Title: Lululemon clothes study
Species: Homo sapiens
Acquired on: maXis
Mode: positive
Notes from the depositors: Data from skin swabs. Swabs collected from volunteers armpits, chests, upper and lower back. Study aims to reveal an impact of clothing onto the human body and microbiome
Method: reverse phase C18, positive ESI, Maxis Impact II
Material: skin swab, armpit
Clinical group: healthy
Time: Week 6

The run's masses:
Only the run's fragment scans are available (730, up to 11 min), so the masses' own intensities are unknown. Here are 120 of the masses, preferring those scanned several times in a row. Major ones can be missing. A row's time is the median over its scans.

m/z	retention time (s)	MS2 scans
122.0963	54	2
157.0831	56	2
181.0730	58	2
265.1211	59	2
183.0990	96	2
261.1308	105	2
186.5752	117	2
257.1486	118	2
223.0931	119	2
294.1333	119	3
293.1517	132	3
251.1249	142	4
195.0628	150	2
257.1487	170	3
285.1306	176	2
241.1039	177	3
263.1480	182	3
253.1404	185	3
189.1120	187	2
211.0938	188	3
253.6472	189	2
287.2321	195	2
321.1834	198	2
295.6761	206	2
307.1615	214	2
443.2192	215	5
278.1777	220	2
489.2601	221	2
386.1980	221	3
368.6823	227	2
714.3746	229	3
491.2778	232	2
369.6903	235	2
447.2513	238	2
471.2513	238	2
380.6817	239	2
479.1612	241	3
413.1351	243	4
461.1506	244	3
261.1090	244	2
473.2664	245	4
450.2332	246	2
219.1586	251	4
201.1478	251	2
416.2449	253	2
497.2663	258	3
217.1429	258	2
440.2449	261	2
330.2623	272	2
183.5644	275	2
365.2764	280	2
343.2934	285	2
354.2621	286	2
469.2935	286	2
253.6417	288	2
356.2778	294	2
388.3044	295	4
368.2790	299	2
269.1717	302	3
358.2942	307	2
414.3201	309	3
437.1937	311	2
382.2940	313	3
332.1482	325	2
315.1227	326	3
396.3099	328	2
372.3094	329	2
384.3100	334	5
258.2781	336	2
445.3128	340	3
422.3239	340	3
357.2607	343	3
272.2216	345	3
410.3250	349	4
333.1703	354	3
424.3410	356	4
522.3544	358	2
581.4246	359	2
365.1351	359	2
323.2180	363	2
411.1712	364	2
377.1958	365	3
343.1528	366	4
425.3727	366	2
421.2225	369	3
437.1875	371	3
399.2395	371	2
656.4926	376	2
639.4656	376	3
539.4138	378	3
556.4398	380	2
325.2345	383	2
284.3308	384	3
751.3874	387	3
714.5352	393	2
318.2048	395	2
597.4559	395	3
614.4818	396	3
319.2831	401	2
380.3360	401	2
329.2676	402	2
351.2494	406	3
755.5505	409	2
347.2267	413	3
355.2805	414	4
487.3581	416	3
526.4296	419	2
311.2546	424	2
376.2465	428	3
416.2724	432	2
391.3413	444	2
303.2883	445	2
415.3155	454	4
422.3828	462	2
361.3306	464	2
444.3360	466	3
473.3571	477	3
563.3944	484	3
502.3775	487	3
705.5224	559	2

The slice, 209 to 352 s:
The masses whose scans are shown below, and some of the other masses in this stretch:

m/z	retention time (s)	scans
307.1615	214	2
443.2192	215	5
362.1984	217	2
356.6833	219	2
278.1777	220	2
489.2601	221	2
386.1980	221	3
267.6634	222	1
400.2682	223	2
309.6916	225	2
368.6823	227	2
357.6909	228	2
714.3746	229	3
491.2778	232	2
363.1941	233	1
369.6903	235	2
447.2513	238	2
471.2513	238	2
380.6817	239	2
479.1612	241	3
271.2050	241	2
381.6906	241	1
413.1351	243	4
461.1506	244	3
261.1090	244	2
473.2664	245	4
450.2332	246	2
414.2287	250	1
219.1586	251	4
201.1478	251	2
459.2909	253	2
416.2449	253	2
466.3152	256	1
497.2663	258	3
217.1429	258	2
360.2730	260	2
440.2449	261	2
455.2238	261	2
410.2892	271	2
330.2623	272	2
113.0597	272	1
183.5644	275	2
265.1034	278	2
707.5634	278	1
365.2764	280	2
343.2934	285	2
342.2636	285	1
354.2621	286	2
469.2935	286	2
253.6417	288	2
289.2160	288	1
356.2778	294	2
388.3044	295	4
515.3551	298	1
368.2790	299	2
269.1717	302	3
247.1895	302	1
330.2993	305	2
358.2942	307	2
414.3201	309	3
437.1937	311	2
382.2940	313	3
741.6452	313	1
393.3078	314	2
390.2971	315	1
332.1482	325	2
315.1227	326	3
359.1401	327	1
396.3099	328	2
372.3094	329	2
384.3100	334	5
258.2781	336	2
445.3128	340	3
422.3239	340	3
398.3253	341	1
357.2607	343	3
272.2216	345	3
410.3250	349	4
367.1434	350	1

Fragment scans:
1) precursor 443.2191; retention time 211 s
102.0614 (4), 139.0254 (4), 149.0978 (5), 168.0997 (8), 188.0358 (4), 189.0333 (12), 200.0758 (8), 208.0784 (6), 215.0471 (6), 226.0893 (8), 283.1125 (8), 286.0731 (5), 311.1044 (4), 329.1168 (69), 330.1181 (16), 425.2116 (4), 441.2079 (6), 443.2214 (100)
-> Tentative formulas, best first: C21H35N2O6S+ 0.15.

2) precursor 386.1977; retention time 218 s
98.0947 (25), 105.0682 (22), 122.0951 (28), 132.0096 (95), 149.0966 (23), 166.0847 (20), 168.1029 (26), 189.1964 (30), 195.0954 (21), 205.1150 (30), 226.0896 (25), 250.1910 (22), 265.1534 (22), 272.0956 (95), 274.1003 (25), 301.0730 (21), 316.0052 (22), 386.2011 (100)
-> Fragments with one fitting formula: 98.0947 C6H12N+.

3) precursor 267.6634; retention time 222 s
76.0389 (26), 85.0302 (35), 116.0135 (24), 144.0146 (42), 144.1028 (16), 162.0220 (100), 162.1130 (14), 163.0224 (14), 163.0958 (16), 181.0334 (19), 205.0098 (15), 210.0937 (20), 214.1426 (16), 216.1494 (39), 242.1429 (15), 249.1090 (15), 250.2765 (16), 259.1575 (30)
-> Unassigned.

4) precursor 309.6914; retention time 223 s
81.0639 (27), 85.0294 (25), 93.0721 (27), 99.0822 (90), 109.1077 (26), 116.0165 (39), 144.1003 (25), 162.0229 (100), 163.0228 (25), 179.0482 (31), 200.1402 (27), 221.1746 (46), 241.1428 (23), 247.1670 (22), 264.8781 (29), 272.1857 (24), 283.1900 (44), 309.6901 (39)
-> Fragments with one fitting formula: 99.0822 C6H11O+, 85.0294 C4H5O2+.

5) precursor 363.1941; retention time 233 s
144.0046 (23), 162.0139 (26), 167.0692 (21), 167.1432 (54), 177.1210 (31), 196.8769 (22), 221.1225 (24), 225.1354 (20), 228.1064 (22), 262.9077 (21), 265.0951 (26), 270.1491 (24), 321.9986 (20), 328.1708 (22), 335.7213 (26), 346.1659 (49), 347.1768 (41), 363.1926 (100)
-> Neutral losses: NH3 to 346.1659. Tentative formulas, best first: C16H31N2O5S+ 0.37.

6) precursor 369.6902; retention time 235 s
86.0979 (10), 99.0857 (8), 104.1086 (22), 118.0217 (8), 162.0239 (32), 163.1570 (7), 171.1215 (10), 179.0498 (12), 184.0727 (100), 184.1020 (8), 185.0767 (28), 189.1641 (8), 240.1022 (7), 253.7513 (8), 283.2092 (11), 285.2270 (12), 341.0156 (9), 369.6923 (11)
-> Fragments with one fitting formula: 163.1570 C6H19N4O+, 104.1086 C5H14NO+, 86.0979 C5H12N+. Possible markers: 104.1086 (choline).

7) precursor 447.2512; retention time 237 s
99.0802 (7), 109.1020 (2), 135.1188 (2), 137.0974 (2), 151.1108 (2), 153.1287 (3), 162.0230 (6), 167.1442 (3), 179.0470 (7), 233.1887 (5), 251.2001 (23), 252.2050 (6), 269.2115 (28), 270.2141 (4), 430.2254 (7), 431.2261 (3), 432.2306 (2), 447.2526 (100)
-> Likely formula C21H38N2O6S ([M+H]+, ion C21H39N2O6S+).
Fragment ions: 447.2526 C21H39N2O6S+ precursor; 430.2254 C21H36NO6S+ (NH3 lost); 269.2115 C16H29O3+; 251.2001 C16H27O2+; 167.1442 C11H19O+; 162.0230 C5H8NO3S+; 153.1287 C10H17O+; 151.1108 C10H15O+; 137.0974 C9H13O+; 135.1188 C10H15+; 109.1020 C8H13+; 99.0802 C6H11O+

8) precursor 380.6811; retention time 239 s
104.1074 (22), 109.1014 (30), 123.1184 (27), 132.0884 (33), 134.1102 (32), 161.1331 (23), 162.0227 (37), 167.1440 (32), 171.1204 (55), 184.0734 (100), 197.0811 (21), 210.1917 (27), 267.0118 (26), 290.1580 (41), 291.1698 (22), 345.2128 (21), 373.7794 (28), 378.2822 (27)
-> Fragments with one fitting formula: 123.1184 C9H15+, 104.1074 C5H14NO+. Possible markers: 104.1074 (choline).

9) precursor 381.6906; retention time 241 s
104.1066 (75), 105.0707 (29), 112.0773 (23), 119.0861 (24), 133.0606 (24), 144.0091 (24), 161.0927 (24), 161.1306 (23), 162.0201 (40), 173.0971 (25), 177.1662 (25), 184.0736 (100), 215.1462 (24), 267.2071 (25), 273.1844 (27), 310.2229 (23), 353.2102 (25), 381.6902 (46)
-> Fragments with one fitting formula: 112.0773 C6H10NO+, 104.1066 C5H14NO+. Possible markers: 104.1066 (choline).

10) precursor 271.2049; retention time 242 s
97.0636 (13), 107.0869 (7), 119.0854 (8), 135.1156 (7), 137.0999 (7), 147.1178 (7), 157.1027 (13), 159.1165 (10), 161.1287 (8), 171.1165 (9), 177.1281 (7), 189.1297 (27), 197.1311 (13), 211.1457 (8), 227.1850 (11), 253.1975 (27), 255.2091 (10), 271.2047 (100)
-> Composition C19H27O+; not identified further.
Fragment ions: 271.2047 C19H27O+ precursor; 253.1975 C19H25+ (H2O lost); 197.1311 C15H17+ (C4H10O lost); 189.1297 C13H17O+ (C6H10 lost); 177.1281 C12H17O+ (C7H10 lost); 171.1165 C13H15+; 159.1165 C12H15+; 157.1027 C12H13+; 147.1178 C11H15+; 135.1156 C10H15+; 119.0854 C9H11+; 107.0869 C8H11+; 97.0636 C6H9O+

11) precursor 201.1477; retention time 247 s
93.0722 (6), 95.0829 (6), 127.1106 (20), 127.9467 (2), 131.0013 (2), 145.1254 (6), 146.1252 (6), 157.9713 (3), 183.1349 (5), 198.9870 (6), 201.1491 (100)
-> Likely formula C11H20O3 ([M+H]+, ion C11H21O3+).

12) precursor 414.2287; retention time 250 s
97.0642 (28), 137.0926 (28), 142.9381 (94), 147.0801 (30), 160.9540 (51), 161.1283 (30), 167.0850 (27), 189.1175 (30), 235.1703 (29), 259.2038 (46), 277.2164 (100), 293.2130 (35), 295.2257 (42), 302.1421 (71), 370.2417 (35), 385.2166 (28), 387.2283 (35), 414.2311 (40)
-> Neutral losses: CO2 to 370.2417.

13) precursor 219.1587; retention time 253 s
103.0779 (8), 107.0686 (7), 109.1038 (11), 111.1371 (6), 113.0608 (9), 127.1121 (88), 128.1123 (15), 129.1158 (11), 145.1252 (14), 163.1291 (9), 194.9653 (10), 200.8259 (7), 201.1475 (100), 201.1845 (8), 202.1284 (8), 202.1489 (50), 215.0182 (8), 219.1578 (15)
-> Likely the lipid MG 8:0 (C11H22O4, [M+H]+). This scan alone may not settle the call.
Fragment ions: 219.1578 C11H23O4+ precursor; 201.1475 C11H21O3+ (H2O lost); 127.1121 C8H15O+ (C3H8O3 lost); 113.0608 C6H9O2+; 107.0686 C4H11O3+

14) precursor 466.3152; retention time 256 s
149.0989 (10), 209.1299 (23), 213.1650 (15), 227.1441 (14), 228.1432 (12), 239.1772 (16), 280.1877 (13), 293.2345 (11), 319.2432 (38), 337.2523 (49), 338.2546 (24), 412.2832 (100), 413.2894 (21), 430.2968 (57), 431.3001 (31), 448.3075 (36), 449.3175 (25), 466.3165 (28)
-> Formula C26H43NO6, ion [M+H]+. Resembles glycocholic acid (CC(CCC(=O)NCC(=O)O)C1CCC2C3C(O)CC4CC(O)CCC4(C)C3CC(O)C12C) but not peak for peak; possibly an isomer.
Fragment ions: 466.3165 C26H44NO6+ precursor; 448.3075 C26H42NO5+ (H2O lost); 430.2968 C26H40NO4+ (2 H2O lost); 412.2832 C26H38NO3+ (3 H2O lost); 337.2523 C24H33O+; 319.2432 C24H31+; 239.1772 C18H23+; 227.1441 C16H19O+; 213.1650 C16H21+

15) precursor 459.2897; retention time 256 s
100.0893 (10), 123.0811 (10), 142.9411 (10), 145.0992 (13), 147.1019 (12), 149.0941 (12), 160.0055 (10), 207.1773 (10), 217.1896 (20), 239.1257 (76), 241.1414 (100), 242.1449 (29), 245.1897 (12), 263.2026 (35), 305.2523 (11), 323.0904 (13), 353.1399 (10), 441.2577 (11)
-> Elutes with scan 13, and together they fit one molecule, C11H22O4, as [M+H]+ there and [2M+Na]+ here. From this scan alone: Tentative composition C23H43N2O5S+. Another ion of the same compound would help confirm this.
Fragment ions: 305.2523 C17H37O2S+; 245.1897 C17H25O+; 241.1414 C13H21O4+; 239.1257 C13H19O4+; 217.1896 C11H25N2O2+; 160.0055 C5H6NO3S+; 149.0941 C5H13N2O3+; 147.1019 C7H15O3+; 123.0811 C8H11O+

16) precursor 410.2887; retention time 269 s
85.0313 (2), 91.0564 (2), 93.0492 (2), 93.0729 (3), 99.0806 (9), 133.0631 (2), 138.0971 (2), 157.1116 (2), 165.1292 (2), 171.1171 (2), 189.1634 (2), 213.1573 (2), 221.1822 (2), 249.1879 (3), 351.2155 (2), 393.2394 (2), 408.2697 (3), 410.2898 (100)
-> Composition C21H41NNaO5+; not identified further. Another ion of the same compound would help confirm this.

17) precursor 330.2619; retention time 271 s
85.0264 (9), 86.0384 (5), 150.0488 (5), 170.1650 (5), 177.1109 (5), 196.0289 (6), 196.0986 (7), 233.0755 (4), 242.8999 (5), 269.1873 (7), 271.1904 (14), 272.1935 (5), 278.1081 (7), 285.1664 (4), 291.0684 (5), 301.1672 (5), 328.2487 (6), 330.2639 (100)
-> Tentative composition C18H36NO4+. This scan alone may not settle the call.

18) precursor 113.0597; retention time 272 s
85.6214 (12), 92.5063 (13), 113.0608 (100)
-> Tentative composition C6H9O2+. Possibly formed in the source.

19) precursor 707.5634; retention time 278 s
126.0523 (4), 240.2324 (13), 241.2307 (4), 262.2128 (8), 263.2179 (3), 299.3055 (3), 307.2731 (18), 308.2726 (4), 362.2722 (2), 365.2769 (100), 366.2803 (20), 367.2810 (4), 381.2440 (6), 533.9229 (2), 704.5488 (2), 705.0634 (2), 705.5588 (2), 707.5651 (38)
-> Composition C38H76N4NaO6+; not identified further. Class: Carboxylic acids and derivatives.
Fragment ions: 308.2726 C18H34N3O+; 240.2324 C15H30NO+

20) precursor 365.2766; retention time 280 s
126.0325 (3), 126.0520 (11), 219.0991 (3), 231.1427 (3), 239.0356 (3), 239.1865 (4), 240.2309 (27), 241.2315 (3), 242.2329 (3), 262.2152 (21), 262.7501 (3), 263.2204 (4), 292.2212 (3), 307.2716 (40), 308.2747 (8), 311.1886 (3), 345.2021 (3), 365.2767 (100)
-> [M+Na]+ of C19H38N2O3: Lauramidopropyl betaine, CCCCCCCCCCCC(=O)NCCC[N+](C)(C)CC(=O)[O-], or an isomer much like it.
Fragment ions: 365.2767 C19H38N2NaO3+ precursor; 240.2309 C15H30NO+; 126.0520 C4H9NNaO2+

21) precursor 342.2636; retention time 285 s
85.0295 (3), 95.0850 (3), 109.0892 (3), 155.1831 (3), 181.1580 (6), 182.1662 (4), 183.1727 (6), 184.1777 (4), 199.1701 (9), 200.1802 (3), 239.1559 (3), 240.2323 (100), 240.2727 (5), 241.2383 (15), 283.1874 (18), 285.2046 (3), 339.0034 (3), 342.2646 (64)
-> Composition C19H36NO4+; not identified further.
Fragment ions: 342.2646 C19H36NO4+ precursor; 283.1874 C16H27O4+ (C3H9N lost); 240.2323 C15H30NO+; 199.1701 C12H23O2+; 183.1727 C12H23O+; 181.1580 C12H21O+

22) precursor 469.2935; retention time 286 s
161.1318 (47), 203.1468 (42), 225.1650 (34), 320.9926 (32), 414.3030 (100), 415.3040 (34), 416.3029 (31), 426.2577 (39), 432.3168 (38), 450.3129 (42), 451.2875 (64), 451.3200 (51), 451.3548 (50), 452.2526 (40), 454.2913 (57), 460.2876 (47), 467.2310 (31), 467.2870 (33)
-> Tentative composition C29H41O5+. Much of the strong signal is not assigned to this ion.

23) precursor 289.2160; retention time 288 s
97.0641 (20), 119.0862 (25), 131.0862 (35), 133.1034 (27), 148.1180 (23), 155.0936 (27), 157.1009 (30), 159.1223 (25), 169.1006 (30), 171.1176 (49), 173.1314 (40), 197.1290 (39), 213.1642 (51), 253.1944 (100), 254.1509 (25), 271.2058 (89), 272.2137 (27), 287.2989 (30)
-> Composition C19H29O2+; not identified further.
Fragment ions: 271.2058 C19H27O+ (H2O lost); 253.1944 C19H25+ (2 H2O lost); 213.1642 C16H21+ (C3H8O2 lost); 173.1314 C13H17+; 171.1176 C13H15+; 157.1009 C12H13+; 131.0862 C10H11+; 119.0862 C9H11+; 97.0641 C6H9O+
Chance of each structure for C19H28O2 [M+H]+: Dehydroepiandrosterone, CC12CCC3C(CC=C4CC(O)CCC43C)C1CCC2=O, p=24%; CC12CCC3C(CC=C4CC(O)CCC43C)C1=CCC2O, p=6%; 3beta-Hydroxy-5-androsten-16-one, CC12CCC3C(CC=C4CC(O)CCC43C)C1CC(=O)C2, p=5%; other, p=65%

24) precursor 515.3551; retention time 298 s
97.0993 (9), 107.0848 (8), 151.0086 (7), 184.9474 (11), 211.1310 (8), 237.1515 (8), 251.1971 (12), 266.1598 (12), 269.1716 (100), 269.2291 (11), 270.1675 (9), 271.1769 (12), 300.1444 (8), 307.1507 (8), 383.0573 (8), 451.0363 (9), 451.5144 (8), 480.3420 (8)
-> Likely the lipid MG 10:0 (C13H26O4, [2M+Na]+). Another ion of the same compound would help confirm this.
Fragment ions: 269.2291 C20H29+; 269.1716 C13H26NaO4+; 251.1971 C14H28NaO2+; 237.1515 C14H21O3+; 97.0993 C7H13+

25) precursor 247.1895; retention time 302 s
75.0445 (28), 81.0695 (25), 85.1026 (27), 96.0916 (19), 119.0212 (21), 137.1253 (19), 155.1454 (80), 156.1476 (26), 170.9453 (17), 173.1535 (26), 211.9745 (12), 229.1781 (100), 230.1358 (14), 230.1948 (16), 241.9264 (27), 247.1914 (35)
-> Appears at about the same time as scan 24, and the two masses fit one molecule, C13H26O4, as [2M+Na]+ there and [M+H]+ here. Lipid MG 10:0 (C13H26O4, [M+H]+); chains and positions are not fixed.

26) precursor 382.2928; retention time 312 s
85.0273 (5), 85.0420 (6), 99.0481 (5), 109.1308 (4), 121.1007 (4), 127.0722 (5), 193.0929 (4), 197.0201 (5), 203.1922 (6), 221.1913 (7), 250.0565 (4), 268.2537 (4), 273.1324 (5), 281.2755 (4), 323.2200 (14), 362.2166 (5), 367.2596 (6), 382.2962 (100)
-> Tentative composition C22H40NO4+. This scan alone may not settle the call.

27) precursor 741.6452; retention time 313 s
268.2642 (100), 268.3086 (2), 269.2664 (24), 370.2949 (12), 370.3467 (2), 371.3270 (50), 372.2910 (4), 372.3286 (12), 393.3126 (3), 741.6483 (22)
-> Tentative composition C42H85N4O6+.
Fragment ions: 741.6483 C42H85N4O6+ precursor; 370.2949 C21H40NO4+; 268.2642 C17H34NO+

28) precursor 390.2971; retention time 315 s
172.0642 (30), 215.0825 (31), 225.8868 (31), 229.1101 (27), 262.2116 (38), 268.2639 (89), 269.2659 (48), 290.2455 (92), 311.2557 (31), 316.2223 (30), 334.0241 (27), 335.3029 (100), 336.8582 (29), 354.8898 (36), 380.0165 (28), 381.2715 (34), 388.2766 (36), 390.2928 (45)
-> Tentative composition C24H40NO3+. This scan alone may not settle the call. Much of the strong signal is not assigned to this ion.

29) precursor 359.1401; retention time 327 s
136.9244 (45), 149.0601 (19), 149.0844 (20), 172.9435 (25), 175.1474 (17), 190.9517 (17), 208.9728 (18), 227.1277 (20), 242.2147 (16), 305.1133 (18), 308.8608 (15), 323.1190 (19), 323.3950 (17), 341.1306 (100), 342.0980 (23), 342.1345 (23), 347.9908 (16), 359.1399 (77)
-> Neutral losses: H2O to 341.1306, 2 H2O to 323.1190.

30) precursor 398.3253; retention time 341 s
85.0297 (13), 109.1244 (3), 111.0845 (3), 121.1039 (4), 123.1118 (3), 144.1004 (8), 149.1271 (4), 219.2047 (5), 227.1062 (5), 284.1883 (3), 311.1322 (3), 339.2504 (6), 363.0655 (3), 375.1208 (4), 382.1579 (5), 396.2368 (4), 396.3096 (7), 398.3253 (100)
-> acylcarnitine; CAR 16:1; C23H43NO4; [M+H]+. The chain is known only by its carbons and double bonds.
Fragment ions: 398.3253 C23H44NO4+ precursor; 339.2504 C20H35O4+ (C3H9N lost); 284.1883 C15H26NO4+; 144.1004 C7H14NO2+; 85.0297 C4H5O2+

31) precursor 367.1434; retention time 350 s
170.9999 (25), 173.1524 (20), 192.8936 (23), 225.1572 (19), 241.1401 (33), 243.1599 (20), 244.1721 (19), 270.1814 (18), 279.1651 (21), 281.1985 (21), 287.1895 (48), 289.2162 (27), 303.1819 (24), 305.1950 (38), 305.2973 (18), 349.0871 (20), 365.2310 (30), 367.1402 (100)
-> Neutral losses: SO3 to 287.1895.

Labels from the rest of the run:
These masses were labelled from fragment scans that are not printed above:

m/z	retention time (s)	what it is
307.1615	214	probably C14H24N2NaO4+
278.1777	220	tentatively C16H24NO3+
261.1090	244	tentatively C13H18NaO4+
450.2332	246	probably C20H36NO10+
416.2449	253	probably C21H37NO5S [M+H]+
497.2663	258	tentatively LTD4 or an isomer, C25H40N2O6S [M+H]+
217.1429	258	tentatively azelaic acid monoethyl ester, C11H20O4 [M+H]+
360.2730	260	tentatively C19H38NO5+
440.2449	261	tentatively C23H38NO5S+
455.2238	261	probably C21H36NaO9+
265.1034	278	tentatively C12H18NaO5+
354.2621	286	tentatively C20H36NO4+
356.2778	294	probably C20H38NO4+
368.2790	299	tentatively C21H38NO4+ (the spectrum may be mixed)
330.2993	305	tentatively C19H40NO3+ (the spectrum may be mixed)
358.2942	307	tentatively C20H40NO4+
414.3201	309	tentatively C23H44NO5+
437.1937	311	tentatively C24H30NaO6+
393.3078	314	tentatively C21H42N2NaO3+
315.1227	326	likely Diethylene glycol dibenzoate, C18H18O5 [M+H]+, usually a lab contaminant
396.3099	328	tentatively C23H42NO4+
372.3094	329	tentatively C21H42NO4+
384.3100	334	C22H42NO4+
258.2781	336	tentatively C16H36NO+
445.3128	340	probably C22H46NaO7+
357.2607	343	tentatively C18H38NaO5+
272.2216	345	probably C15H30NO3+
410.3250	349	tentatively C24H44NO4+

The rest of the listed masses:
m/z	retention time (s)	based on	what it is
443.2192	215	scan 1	unlabelled
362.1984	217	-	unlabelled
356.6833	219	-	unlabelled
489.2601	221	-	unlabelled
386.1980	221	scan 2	unlabelled
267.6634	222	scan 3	unlabelled
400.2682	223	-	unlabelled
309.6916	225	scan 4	unlabelled
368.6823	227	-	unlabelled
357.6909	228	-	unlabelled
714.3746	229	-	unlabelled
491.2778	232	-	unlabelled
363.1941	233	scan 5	unlabelled
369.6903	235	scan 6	unlabelled
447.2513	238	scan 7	probably C21H38N2O6S [M+H]+
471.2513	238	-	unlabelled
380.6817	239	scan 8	unlabelled
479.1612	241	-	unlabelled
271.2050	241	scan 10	C19H27O+
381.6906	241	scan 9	unlabelled
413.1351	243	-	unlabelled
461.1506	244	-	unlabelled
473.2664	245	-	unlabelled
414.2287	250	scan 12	unlabelled
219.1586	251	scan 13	likely MG 8:0, C11H22O4 [M+H]+
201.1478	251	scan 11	probably C11H20O3 [M+H]+
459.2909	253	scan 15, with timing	tentatively C23H43N2O5S+, though it may just be [2M+Na]+ of the molecule that gives 219.1586 (likely MG 8:0)
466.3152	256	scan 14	tentatively glycocholic acid or an isomer, C26H43NO6 [M+H]+
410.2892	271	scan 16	probably C21H41NNaO5+
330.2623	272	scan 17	tentatively C18H36NO4+
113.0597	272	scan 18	tentatively C6H9O2+
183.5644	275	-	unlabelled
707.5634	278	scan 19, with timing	probably [2M+Na]+ of the molecule that gives 365.2764 (Lauramidopropyl betaine or an isomer), usually a lab contaminant
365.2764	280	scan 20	Lauramidopropyl betaine or an isomer, C19H38N2O3 [M+Na]+, usually a lab contaminant
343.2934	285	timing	probably [M+H]+ of the molecule that gives 365.2764 (Lauramidopropyl betaine or an isomer), usually a lab contaminant
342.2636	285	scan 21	C19H36NO4+
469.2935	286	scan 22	tentatively C29H41O5+ (the spectrum may be mixed)
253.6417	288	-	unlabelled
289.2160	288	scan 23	C19H29O2+
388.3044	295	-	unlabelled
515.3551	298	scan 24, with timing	probably [2M+Na]+ of the molecule that gives 247.1895 (likely MG 10:0)
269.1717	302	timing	probably [M+Na]+ of the molecule that gives 247.1895 (likely MG 10:0)
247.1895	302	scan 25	likely MG 10:0, C13H26O4 [M+H]+
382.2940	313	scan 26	tentatively C22H40NO4+
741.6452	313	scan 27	tentatively C42H85N4O6+
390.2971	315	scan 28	tentatively C24H40NO3+ (the spectrum may be mixed)
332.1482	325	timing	probably [M+NH4]+ of the molecule that gives 315.1227 (likely Diethylene glycol dibenzoate), usually a lab contaminant
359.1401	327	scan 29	unlabelled
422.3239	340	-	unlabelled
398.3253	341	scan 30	CAR 16:1, C23H43NO4 [M+H]+
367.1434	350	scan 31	unlabelled

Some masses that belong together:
- At 280 s, 3 masses probably come from one molecule, Lauramidopropyl betaine or an isomer (C19H38N2O3), usually a lab contaminant: 365.2764 [M+Na]+, 343.2934 [M+H]+ and 707.5634 [2M+Na]+.
- At 302 s, 3 masses probably come from one molecule, likely MG 10:0 (C13H26O4): 247.1895 [M+H]+, 269.1717 [M+Na]+ and 515.3551 [2M+Na]+.
- At 326 s, 2 masses probably come from one molecule, likely Diethylene glycol dibenzoate (C18H18O5), usually a lab contaminant: 315.1227 [M+H]+ and 332.1482 [M+NH4]+.